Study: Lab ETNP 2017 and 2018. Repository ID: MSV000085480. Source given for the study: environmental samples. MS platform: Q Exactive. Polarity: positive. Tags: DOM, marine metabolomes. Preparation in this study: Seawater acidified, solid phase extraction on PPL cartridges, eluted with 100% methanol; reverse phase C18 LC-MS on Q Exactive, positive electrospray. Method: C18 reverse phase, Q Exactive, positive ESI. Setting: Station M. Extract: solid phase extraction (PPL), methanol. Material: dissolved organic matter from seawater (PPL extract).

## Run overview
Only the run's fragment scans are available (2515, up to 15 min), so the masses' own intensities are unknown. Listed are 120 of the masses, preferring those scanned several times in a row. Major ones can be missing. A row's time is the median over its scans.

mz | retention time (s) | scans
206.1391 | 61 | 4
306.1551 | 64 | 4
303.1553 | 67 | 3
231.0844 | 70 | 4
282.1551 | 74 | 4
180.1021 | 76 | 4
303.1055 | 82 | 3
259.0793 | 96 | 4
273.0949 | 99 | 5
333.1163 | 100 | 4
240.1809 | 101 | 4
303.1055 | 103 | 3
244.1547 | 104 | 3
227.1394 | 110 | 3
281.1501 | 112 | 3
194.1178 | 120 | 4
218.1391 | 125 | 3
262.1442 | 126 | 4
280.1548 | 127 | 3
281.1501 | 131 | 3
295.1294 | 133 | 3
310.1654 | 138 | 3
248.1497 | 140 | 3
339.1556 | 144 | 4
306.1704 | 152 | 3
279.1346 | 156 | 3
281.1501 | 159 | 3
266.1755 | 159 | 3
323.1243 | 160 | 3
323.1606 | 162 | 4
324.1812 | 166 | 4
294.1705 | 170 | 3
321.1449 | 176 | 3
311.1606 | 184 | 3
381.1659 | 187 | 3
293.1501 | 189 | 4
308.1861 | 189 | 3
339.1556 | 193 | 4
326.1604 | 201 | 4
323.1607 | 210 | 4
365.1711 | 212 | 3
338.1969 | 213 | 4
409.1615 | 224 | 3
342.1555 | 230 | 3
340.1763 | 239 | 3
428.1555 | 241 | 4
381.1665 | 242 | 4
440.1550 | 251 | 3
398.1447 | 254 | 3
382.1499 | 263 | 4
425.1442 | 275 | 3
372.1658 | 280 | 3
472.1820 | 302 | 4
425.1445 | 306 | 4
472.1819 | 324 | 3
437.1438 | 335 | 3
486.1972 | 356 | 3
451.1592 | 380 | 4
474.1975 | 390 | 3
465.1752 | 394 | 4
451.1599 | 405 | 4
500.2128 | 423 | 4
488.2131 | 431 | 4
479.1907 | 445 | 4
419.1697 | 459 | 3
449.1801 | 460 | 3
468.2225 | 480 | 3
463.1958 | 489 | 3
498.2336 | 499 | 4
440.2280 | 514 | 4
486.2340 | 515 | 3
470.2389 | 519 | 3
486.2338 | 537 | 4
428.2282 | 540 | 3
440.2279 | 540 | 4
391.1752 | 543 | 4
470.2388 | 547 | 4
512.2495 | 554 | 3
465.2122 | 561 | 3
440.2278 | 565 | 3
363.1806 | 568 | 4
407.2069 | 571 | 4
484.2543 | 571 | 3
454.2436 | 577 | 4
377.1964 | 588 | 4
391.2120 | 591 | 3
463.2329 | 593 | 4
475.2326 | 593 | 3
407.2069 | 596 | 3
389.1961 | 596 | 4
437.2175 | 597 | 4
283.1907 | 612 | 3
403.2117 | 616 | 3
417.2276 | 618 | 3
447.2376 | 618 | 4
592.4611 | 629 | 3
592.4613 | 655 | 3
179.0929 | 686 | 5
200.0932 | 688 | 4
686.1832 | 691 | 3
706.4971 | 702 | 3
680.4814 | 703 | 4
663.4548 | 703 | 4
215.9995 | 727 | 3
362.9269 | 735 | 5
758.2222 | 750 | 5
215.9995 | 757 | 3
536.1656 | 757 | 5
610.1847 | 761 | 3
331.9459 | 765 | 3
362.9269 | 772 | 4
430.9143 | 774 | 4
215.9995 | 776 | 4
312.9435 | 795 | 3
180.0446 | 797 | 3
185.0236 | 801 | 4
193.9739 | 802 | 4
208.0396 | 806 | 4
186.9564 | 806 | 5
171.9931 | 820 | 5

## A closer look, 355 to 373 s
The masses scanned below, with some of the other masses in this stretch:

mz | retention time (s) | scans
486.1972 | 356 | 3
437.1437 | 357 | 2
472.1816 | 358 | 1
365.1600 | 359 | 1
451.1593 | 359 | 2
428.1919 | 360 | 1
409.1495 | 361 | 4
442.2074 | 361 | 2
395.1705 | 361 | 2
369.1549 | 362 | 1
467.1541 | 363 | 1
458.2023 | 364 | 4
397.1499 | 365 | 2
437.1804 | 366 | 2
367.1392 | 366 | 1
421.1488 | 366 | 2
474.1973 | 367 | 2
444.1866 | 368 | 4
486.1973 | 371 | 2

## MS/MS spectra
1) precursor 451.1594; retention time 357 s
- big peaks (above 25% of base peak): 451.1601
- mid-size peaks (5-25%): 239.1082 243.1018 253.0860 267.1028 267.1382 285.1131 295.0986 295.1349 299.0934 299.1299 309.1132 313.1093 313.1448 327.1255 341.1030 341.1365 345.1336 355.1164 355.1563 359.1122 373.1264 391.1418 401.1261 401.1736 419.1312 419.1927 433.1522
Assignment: Ion formula C22H27O10+; adduct and structure open. Possibly formed in the source.

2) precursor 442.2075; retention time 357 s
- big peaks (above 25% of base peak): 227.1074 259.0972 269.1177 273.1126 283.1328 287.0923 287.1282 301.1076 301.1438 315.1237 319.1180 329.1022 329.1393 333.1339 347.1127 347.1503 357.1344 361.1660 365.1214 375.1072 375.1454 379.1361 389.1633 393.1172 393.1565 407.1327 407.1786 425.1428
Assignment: Ion formula C21H32NO9+; adduct and structure open. This scan alone may not settle the call.
Peaks: m/z 227.1074 C15H15O2+ | m/z 283.1328 C18H19O3+ | m/z 301.1438 C18H21O4+ | m/z 315.1237 C18H19O5+ | m/z 329.1022 C18H17O6+ | m/z 329.1393 C19H21O5+ | m/z 333.1339 C18H21O6+ | m/z 347.1127 C18H19O7+ | m/z 347.1503 C19H23O6+ | m/z 357.1344 C20H21O6+ | m/z 361.1660 C20H25O6+ | m/z 375.1454 C20H23O7+ | m/z 393.1565 C20H25O8+

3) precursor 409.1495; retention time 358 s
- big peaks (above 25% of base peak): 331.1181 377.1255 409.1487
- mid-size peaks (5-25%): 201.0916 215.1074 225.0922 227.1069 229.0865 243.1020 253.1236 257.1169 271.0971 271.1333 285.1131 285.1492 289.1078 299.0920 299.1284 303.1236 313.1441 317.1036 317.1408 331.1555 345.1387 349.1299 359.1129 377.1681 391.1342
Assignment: Ion C20H25O9+, likely [M+H]+ of C20H24O9; structure open.
Peaks: m/z 201.0916 C13H13O2+ | m/z 215.1074 C14H15O2+ | m/z 225.0922 C15H13O2+ | m/z 227.1069 C15H15O2+ | m/z 229.0865 C14H13O3+ | m/z 243.1020 C15H15O3+ | m/z 253.1236 C17H17O2+ | m/z 257.1169 C16H17O3+ | m/z 271.0971 C16H15O4+ | m/z 271.1333 C17H19O3+ | m/z 285.1131 C17H17O4+ | m/z 285.1492 C18H21O3+ | m/z 289.1078 C16H17O5+ | m/z 299.0920 C17H15O5+ | m/z 299.1284 C18H19O4+ | m/z 303.1236 C17H19O5+ | m/z 313.1441 C19H21O4+ (CH4O5 lost) | m/z 317.1036 C17H17O6+ (C3H8O3 lost) | m/z 331.1181 C18H19O6+ (C2H6O3 lost) | m/z 331.1555 C19H23O5+ (CH2O4 lost) | m/z 349.1299 C18H21O7+ (C2H4O2 lost) | m/z 359.1129 C19H19O7+ | m/z 409.1487 C20H25O9+ (precursor)

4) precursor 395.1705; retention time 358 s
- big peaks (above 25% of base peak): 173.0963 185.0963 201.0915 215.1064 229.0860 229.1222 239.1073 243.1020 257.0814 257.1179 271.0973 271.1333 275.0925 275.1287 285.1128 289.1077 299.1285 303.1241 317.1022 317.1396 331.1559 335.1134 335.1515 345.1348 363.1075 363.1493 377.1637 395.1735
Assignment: Ion C20H27O8+, likely [M+H]+ of C20H26O8; structure open.
Peaks: m/z 173.0963 C12H13O+ | m/z 185.0963 C13H13O+ | m/z 201.0915 C13H13O2+ | m/z 215.1064 C14H15O2+ | m/z 229.0860 C14H13O3+ | m/z 229.1222 C15H17O2+ | m/z 243.1020 C15H15O3+ | m/z 257.1179 C16H17O3+ | m/z 271.1333 C17H19O3+ | m/z 275.0925 C15H15O5+ | m/z 275.1287 C16H19O4+ | m/z 285.1128 C17H17O4+ | m/z 289.1077 C16H17O5+ | m/z 299.1285 C18H19O4+ | m/z 303.1241 C17H19O5+ (C3H8O3 lost) | m/z 317.1022 C17H17O6+ | m/z 317.1396 C18H21O5+ (C2H6O3 lost) | m/z 335.1134 C17H19O7+ (C3H8O lost) | m/z 345.1348 C19H21O6+ | m/z 395.1735 C20H27O8+ (precursor)

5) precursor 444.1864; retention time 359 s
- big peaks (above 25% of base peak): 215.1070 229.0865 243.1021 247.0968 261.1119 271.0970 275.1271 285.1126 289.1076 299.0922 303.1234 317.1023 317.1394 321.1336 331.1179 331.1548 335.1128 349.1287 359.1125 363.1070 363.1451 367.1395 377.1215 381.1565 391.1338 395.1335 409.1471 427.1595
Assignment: Ion formula C20H30NO10+; adduct and structure open.
Peaks: m/z 215.1070 C14H15O2+ | m/z 229.0865 C14H13O3+ | m/z 243.1021 C15H15O3+ | m/z 247.0968 C14H15O4+ | m/z 261.1119 C15H17O4+ | m/z 285.1126 C17H17O4+ | m/z 299.0922 C17H15O5+ | m/z 303.1234 C17H19O5+ | m/z 317.1023 C17H17O6+ | m/z 317.1394 C18H21O5+ | m/z 321.1336 C17H21O6+ | m/z 331.1179 C18H19O6+ | m/z 331.1548 C19H23O5+ | m/z 335.1128 C17H19O7+ | m/z 349.1287 C18H21O7+ | m/z 359.1125 C19H19O7+ | m/z 363.1070 C18H19O8+ | m/z 363.1451 C19H23O7+ | m/z 367.1395 C18H23O8+ (C2H7NO2 lost) | m/z 381.1565 C19H25O8+ (CH5NO2 lost) | m/z 395.1335 C19H23O9+ | m/z 427.1595 C20H27O10+ (NH3 lost)

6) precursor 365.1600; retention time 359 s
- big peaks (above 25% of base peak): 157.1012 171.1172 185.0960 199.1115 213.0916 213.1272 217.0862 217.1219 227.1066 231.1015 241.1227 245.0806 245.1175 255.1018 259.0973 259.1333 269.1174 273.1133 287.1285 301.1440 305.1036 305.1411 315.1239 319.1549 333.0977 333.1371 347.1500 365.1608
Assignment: Ion C19H25O7+, likely [M+H]+ of C19H24O7; structure open.
Peaks: m/z 157.1012 C12H13+ | m/z 171.1172 C13H15+ | m/z 185.0960 C13H13O+ | m/z 199.1115 C14H15O+ | m/z 213.0916 C14H13O2+ | m/z 213.1272 C15H17O+ | m/z 217.0862 C13H13O3+ | m/z 217.1219 C14H17O2+ | m/z 227.1066 C15H15O2+ | m/z 231.1015 C14H15O3+ | m/z 241.1227 C16H17O2+ | m/z 245.0806 C14H13O4+ | m/z 245.1175 C15H17O3+ | m/z 255.1018 C16H15O3+ | m/z 259.0973 C15H15O4+ | m/z 259.1333 C16H19O3+ | m/z 269.1174 C17H17O3+ | m/z 273.1133 C16H17O4+ (C3H8O3 lost) | m/z 287.1285 C17H19O4+ (C2H6O3 lost) | m/z 301.1440 C18H21O4+ (CH2O2 + H2O lost) | m/z 305.1036 C16H17O6+ (C3H8O lost) | m/z 315.1239 C18H19O5+ | m/z 319.1549 C18H23O5+ (CH2O2 lost) | m/z 347.1500 C19H23O6+ (H2O lost) | m/z 365.1608 C19H25O7+ (precursor)

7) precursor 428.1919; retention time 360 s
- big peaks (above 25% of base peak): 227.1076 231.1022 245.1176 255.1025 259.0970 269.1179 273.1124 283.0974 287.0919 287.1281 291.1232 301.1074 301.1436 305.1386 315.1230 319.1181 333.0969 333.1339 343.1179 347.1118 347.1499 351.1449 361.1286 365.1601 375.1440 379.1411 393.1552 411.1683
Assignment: Ion C20H30NO9+, likely [M+NH4]+ of C20H26O9; structure open.
Peaks: m/z 227.1076 C15H15O2+ | m/z 231.1022 C14H15O3+ | m/z 245.1176 C15H17O3+ | m/z 269.1179 C17H17O3+ | m/z 283.0974 C17H15O4+ | m/z 287.1281 C17H19O4+ | m/z 291.1232 C16H19O5+ | m/z 301.1074 C17H17O5+ | m/z 301.1436 C18H21O4+ | m/z 305.1386 C17H21O5+ | m/z 315.1230 C18H19O5+ | m/z 319.1181 C17H19O6+ | m/z 333.0969 C17H17O7+ | m/z 333.1339 C18H21O6+ | m/z 343.1179 C19H19O6+ | m/z 347.1118 C18H19O7+ | m/z 347.1499 C19H23O6+ | m/z 351.1449 C18H23O7+ (C2H7NO2 lost) | m/z 361.1286 C19H21O7+ | m/z 365.1601 C19H25O7+ (CH5NO2 lost) | m/z 375.1440 C20H23O7+ (2 H2O + NH3 lost) | m/z 393.1552 C20H25O8+ (H2O + NH3 lost)

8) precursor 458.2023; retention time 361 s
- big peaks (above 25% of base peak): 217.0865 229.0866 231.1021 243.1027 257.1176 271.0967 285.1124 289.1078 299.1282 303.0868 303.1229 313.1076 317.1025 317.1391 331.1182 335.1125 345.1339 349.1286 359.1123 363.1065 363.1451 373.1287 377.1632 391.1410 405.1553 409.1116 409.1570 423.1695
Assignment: Ion formula C21H32NO10+; adduct and structure open.

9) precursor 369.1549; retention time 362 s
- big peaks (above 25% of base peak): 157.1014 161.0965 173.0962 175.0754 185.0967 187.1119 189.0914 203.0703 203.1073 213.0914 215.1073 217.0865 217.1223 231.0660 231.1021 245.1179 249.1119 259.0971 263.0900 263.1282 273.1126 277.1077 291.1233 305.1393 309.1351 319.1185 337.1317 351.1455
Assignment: Ion C18H25O8+, likely [M+H]+ of C18H24O8; structure open.
Peaks: m/z 157.1014 C12H13+ | m/z 161.0965 C11H13O+ | m/z 173.0962 C12H13O+ | m/z 175.0754 C11H11O2+ | m/z 185.0967 C13H13O+ | m/z 187.1119 C13H15O+ | m/z 189.0914 C12H13O2+ | m/z 203.0703 C12H11O3+ | m/z 203.1073 C13H15O2+ | m/z 215.1073 C14H15O2+ | m/z 217.0865 C13H13O3+ | m/z 217.1223 C14H17O2+ | m/z 231.1021 C14H15O3+ | m/z 245.1179 C15H17O3+ | m/z 249.1119 C14H17O4+ | m/z 259.0971 C15H15O4+ | m/z 263.1282 C15H19O4+ | m/z 273.1126 C16H17O4+ | m/z 277.1077 C15H17O5+ (C3H8O3 lost) | m/z 291.1233 C16H19O5+ (C2H6O3 lost) | m/z 305.1393 C17H21O5+ (CH2O2 + H2O lost) | m/z 319.1185 C17H19O6+ | m/z 351.1455 C18H23O7+ (H2O lost)

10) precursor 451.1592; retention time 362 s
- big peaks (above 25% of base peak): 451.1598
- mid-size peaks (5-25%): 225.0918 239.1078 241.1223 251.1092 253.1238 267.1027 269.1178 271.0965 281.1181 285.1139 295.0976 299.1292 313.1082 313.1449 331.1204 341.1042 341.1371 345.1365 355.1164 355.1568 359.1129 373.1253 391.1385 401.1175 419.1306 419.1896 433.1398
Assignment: Ion formula C22H27O10+; adduct and structure open. Possibly formed in the source.
Peaks: m/z 225.0918 C15H13O2+ | m/z 239.1078 C16H15O2+ | m/z 241.1223 C16H17O2+ | m/z 267.1027 C17H15O3+ | m/z 269.1178 C17H17O3+ | m/z 271.0965 C16H15O4+ | m/z 281.1181 C18H17O3+ | m/z 299.1292 C18H19O4+ | m/z 313.1082 C18H17O5+ | m/z 313.1449 C19H21O4+ | m/z 359.1129 C19H19O7+ (C3H8O3 lost) | m/z 391.1385 C20H23O8+ (C2H4O2 lost) | m/z 451.1598 C22H27O10+ (precursor)

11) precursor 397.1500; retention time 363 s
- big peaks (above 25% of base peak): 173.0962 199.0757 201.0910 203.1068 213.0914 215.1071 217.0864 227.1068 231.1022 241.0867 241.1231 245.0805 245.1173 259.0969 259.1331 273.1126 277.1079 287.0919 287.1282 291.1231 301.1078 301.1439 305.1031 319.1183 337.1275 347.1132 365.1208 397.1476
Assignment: Ion C19H25O9+, likely [M+H]+ of C19H24O9; structure open.
Peaks: m/z 173.0962 C12H13O+ | m/z 199.0757 C13H11O2+ | m/z 201.0910 C13H13O2+ | m/z 203.1068 C13H15O2+ | m/z 213.0914 C14H13O2+ | m/z 215.1071 C14H15O2+ | m/z 217.0864 C13H13O3+ | m/z 227.1068 C15H15O2+ | m/z 231.1022 C14H15O3+ | m/z 241.1231 C16H17O2+ | m/z 245.0805 C14H13O4+ | m/z 245.1173 C15H17O3+ | m/z 259.0969 C15H15O4+ | m/z 259.1331 C16H19O3+ | m/z 273.1126 C16H17O4+ | m/z 277.1079 C15H17O5+ | m/z 287.0919 C16H15O5+ | m/z 287.1282 C17H19O4+ | m/z 291.1231 C16H19O5+ | m/z 301.1078 C17H17O5+ | m/z 301.1439 C18H21O4+ (CH4O5 lost) | m/z 305.1031 C16H17O6+ (C3H8O3 lost) | m/z 319.1183 C17H19O6+ (C2H6O3 lost) | m/z 337.1275 C17H21O7+ (C2H4O2 lost) | m/z 347.1132 C18H19O7+ | m/z 397.1476 C19H25O9+ (precursor)

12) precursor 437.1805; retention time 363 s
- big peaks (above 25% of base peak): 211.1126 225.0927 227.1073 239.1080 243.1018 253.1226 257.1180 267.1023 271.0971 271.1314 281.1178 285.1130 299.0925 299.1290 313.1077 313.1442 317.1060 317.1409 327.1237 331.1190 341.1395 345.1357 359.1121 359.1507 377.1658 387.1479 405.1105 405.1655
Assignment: Ion formula C22H29O9+; adduct and structure open.
Peaks: m/z 211.1126 C15H15O+ | m/z 227.1073 C15H15O2+ | m/z 239.1080 C16H15O2+ | m/z 243.1018 C15H15O3+ | m/z 253.1226 C17H17O2+ | m/z 257.1180 C16H17O3+ | m/z 271.0971 C16H15O4+ | m/z 285.1130 C17H17O4+ | m/z 299.1290 C18H19O4+ | m/z 313.1442 C19H21O4+ | m/z 327.1237 C19H19O5+ | m/z 331.1190 C18H19O6+ | m/z 341.1395 C20H21O5+ | m/z 359.1121 C19H19O7+ | m/z 359.1507 C20H23O6+ (C2H6O3 lost)

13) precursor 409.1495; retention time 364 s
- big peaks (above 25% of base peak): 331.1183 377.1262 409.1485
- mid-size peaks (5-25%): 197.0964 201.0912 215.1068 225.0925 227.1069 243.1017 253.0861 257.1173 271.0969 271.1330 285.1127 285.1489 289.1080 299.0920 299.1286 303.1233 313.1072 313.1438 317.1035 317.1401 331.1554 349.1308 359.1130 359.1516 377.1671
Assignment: Ion C20H25O9+, likely [M+H]+ of C20H24O9; structure open.
Peaks: m/z 197.0964 C14H13O+ | m/z 201.0912 C13H13O2+ | m/z 215.1068 C14H15O2+ | m/z 227.1069 C15H15O2+ | m/z 243.1017 C15H15O3+ | m/z 257.1173 C16H17O3+ | m/z 271.0969 C16H15O4+ | m/z 271.1330 C17H19O3+ | m/z 285.1127 C17H17O4+ | m/z 285.1489 C18H21O3+ | m/z 289.1080 C16H17O5+ | m/z 299.0920 C17H15O5+ | m/z 299.1286 C18H19O4+ | m/z 303.1233 C17H19O5+ | m/z 313.1072 C18H17O5+ | m/z 313.1438 C19H21O4+ (CH4O5 lost) | m/z 317.1035 C17H17O6+ (C3H8O3 lost) | m/z 317.1401 C18H21O5+ (C2H4O4 lost) | m/z 331.1183 C18H19O6+ (C2H6O3 lost) | m/z 331.1554 C19H23O5+ (CH2O4 lost) | m/z 359.1130 C19H19O7+ | m/z 409.1485 C20H25O9+ (precursor)

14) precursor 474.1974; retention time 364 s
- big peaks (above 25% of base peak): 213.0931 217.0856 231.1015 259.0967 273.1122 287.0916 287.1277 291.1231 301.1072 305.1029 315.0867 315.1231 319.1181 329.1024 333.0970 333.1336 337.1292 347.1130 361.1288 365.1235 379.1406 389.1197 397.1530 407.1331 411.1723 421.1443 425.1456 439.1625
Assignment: Ion C21H32NO11+, likely [M+NH4]+ of C21H28O11; structure open.
Peaks: m/z 217.0856 C13H13O3+ | m/z 231.1015 C14H15O3+ | m/z 259.0967 C15H15O4+ | m/z 291.1231 C16H19O5+ | m/z 315.1231 C18H19O5+ | m/z 329.1024 C18H17O6+ | m/z 333.1336 C18H21O6+ | m/z 337.1292 C17H21O7+ | m/z 347.1130 C18H19O7+ | m/z 361.1288 C19H21O7+ | m/z 365.1235 C18H21O8+ | m/z 379.1406 C19H23O8+ | m/z 407.1331 C20H23O9+ | m/z 425.1456 C20H25O10+

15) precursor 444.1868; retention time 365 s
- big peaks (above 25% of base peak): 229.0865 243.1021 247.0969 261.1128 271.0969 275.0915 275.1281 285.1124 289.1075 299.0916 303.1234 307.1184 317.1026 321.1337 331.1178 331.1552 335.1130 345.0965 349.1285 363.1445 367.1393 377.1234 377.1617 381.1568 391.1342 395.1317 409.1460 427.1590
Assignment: Ion C20H30NO10+, likely [M+NH4]+ of C20H26O10; structure open.
Peaks: m/z 229.0865 C14H13O3+ | m/z 243.1021 C15H15O3+ | m/z 247.0969 C14H15O4+ | m/z 261.1128 C15H17O4+ | m/z 275.1281 C16H19O4+ | m/z 285.1124 C17H17O4+ | m/z 299.0916 C17H15O5+ | m/z 303.1234 C17H19O5+ | m/z 307.1184 C16H19O6+ | m/z 317.1026 C17H17O6+ | m/z 321.1337 C17H21O6+ | m/z 331.1178 C18H19O6+ | m/z 331.1552 C19H23O5+ | m/z 335.1130 C17H19O7+ | m/z 345.0965 C18H17O7+ | m/z 349.1285 C18H21O7+ | m/z 363.1445 C19H23O7+ | m/z 367.1393 C18H23O8+ (C2H7NO2 lost) | m/z 377.1234 C19H21O8+ | m/z 427.1590 C20H27O10+ (NH3 lost)

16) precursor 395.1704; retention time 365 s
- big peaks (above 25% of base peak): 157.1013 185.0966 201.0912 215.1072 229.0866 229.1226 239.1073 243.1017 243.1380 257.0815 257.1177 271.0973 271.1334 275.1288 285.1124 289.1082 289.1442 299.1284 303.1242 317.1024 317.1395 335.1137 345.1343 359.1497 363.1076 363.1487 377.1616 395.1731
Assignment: Ion C20H27O8+, likely [M+H]+ of C20H26O8; structure open.
Peaks: m/z 157.1013 C12H13+ | m/z 185.0966 C13H13O+ | m/z 201.0912 C13H13O2+ | m/z 215.1072 C14H15O2+ | m/z 229.0866 C14H13O3+ | m/z 229.1226 C15H17O2+ | m/z 243.1017 C15H15O3+ | m/z 243.1380 C16H19O2+ | m/z 257.1177 C16H17O3+ | m/z 271.1334 C17H19O3+ | m/z 275.1288 C16H19O4+ | m/z 285.1124 C17H17O4+ | m/z 289.1082 C16H17O5+ | m/z 289.1442 C17H21O4+ | m/z 299.1284 C18H19O4+ | m/z 303.1242 C17H19O5+ (C3H8O3 lost) | m/z 317.1024 C17H17O6+ | m/z 317.1395 C18H21O5+ (C2H6O3 lost) | m/z 335.1137 C17H19O7+ (C3H8O lost) | m/z 345.1343 C19H21O6+ | m/z 359.1497 C20H23O6+ (2 H2O lost) | m/z 395.1731 C20H27O8+ (precursor)

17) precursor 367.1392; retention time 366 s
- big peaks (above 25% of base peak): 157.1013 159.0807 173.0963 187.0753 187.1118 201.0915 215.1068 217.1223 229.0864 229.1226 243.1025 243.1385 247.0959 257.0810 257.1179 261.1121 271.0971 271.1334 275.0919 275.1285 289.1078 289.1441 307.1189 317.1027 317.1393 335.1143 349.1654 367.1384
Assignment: Ion formula C18H23O8+; adduct and structure open.
Peaks: m/z 157.1013 C12H13+ | m/z 159.0807 C11H11O+ | m/z 173.0963 C12H13O+ | m/z 187.0753 C12H11O2+ | m/z 187.1118 C13H15O+ | m/z 201.0915 C13H13O2+ | m/z 215.1068 C14H15O2+ | m/z 217.1223 C14H17O2+ | m/z 229.0864 C14H13O3+ | m/z 229.1226 C15H17O2+ | m/z 243.1025 C15H15O3+ | m/z 243.1385 C16H19O2+ | m/z 257.0810 C15H13O4+ | m/z 257.1179 C16H17O3+ | m/z 261.1121 C15H17O4+ | m/z 271.0971 C16H15O4+ | m/z 271.1334 C17H19O3+ (CH4O5 lost) | m/z 275.0919 C15H15O5+ (C3H8O3 lost) | m/z 275.1285 C16H19O4+ (C2H4O4 lost) | m/z 289.1078 C16H17O5+ (C2H6O3 lost) | m/z 289.1441 C17H21O4+ (CH2O4 lost) | m/z 307.1189 C16H19O6+ (C2H4O2 lost) | m/z 317.1027 C17H17O6+ | m/z 335.1143 C17H19O7+ (CH4O lost) | m/z 367.1384 C18H23O8+ (precursor)

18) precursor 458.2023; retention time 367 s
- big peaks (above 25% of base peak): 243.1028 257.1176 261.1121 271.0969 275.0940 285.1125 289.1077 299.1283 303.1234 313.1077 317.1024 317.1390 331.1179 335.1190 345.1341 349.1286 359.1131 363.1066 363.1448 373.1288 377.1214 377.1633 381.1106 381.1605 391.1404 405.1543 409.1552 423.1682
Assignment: Ion formula C21H32NO10+; adduct and structure open.
Peaks: m/z 243.1028 C15H15O3+ | m/z 261.1121 C15H17O4+ | m/z 299.1283 C18H19O4+ | m/z 313.1077 C18H17O5+ | m/z 317.1390 C18H21O5+ | m/z 331.1179 C18H19O6+ | m/z 345.1341 C19H21O6+ | m/z 349.1286 C18H21O7+ | m/z 359.1131 C19H19O7+ | m/z 363.1066 C18H19O8+ | m/z 363.1448 C19H23O7+ | m/z 373.1288 C20H21O7+ | m/z 391.1404 C20H23O8+ | m/z 405.1543 C21H25O8+ (2 H2O + NH3 lost)

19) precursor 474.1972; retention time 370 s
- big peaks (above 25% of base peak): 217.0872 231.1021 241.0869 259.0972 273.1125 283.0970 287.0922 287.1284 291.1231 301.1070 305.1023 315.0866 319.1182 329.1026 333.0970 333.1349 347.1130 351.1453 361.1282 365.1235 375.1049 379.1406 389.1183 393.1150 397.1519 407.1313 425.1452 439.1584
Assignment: Ion C21H32NO11+, likely [M+NH4]+ of C21H28O11; structure open.
Peaks: m/z 217.0872 C13H13O3+ | m/z 231.1021 C14H15O3+ | m/z 241.0869 C15H13O3+ | m/z 259.0972 C15H15O4+ | m/z 291.1231 C16H19O5+ | m/z 329.1026 C18H17O6+ | m/z 333.1349 C18H21O6+ | m/z 347.1130 C18H19O7+ | m/z 351.1453 C18H23O7+ | m/z 361.1282 C19H21O7+ | m/z 365.1235 C18H21O8+ | m/z 379.1406 C19H23O8+ | m/z 425.1452 C20H25O10+

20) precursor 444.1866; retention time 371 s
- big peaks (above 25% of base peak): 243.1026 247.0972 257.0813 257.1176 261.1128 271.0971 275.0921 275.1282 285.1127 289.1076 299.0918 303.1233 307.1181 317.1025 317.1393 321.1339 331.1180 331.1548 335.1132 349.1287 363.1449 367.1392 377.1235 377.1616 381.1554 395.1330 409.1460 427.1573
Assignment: Ion C20H30NO10+, likely [M+NH4]+ of C20H26O10; structure open.
Peaks: m/z 243.1026 C15H15O3+ | m/z 247.0972 C14H15O4+ | m/z 261.1128 C15H17O4+ | m/z 275.1282 C16H19O4+ | m/z 285.1127 C17H17O4+ | m/z 299.0918 C17H15O5+ | m/z 303.1233 C17H19O5+ | m/z 307.1181 C16H19O6+ | m/z 317.1025 C17H17O6+ | m/z 317.1393 C18H21O5+ | m/z 321.1339 C17H21O6+ | m/z 331.1180 C18H19O6+ | m/z 331.1548 C19H23O5+ | m/z 335.1132 C17H19O7+ | m/z 349.1287 C18H21O7+ | m/z 363.1449 C19H23O7+ | m/z 367.1392 C18H23O8+ (C2H7NO2 lost) | m/z 377.1235 C19H21O8+ | m/z 381.1554 C19H25O8+ (CH5NO2 lost) | m/z 395.1330 C19H23O9+

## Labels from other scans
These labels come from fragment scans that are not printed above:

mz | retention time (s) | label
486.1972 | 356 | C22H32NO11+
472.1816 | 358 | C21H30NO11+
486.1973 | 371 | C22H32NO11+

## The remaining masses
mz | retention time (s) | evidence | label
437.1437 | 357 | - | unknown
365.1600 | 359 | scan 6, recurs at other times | probably C19H24O7 [M+H]+ (perhaps background, or a peak's tail)
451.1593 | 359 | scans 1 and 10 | probably C22H27O10+
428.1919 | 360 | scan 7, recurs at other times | probably C20H26O9 [M+NH4]+ (perhaps background, or a peak's tail)
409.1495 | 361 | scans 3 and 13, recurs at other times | probably C20H24O9 [M+H]+ (perhaps background, or a peak's tail)
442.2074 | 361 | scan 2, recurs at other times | probably C21H32NO9+ (perhaps background, or a peak's tail)
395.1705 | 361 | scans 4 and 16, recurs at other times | probably C20H26O8 [M+H]+ (perhaps background, or a peak's tail)
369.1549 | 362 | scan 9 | probably C18H24O8 [M+H]+
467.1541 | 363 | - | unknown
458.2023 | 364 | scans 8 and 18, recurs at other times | probably C21H32NO10+ (perhaps background, or a peak's tail)
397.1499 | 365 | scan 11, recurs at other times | probably C19H24O9 [M+H]+ (perhaps background, or a peak's tail)
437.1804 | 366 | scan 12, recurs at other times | C22H29O9+ (perhaps background, or a peak's tail)
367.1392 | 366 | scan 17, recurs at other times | C18H23O8+ (perhaps background, or a peak's tail)
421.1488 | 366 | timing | probably [M+H-2H2O]+ of the molecule that gives 474.1973 (C21H28O11)
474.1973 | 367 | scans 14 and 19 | probably C21H28O11 [M+NH4]+
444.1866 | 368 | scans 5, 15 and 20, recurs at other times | probably C20H26O10 [M+NH4]+ (perhaps background, or a peak's tail)

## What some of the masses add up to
- At 367 s, 2 masses probably come from one molecule, C21H28O11: 474.1973 [M+NH4]+ and 421.1488 [M+H-2H2O]+.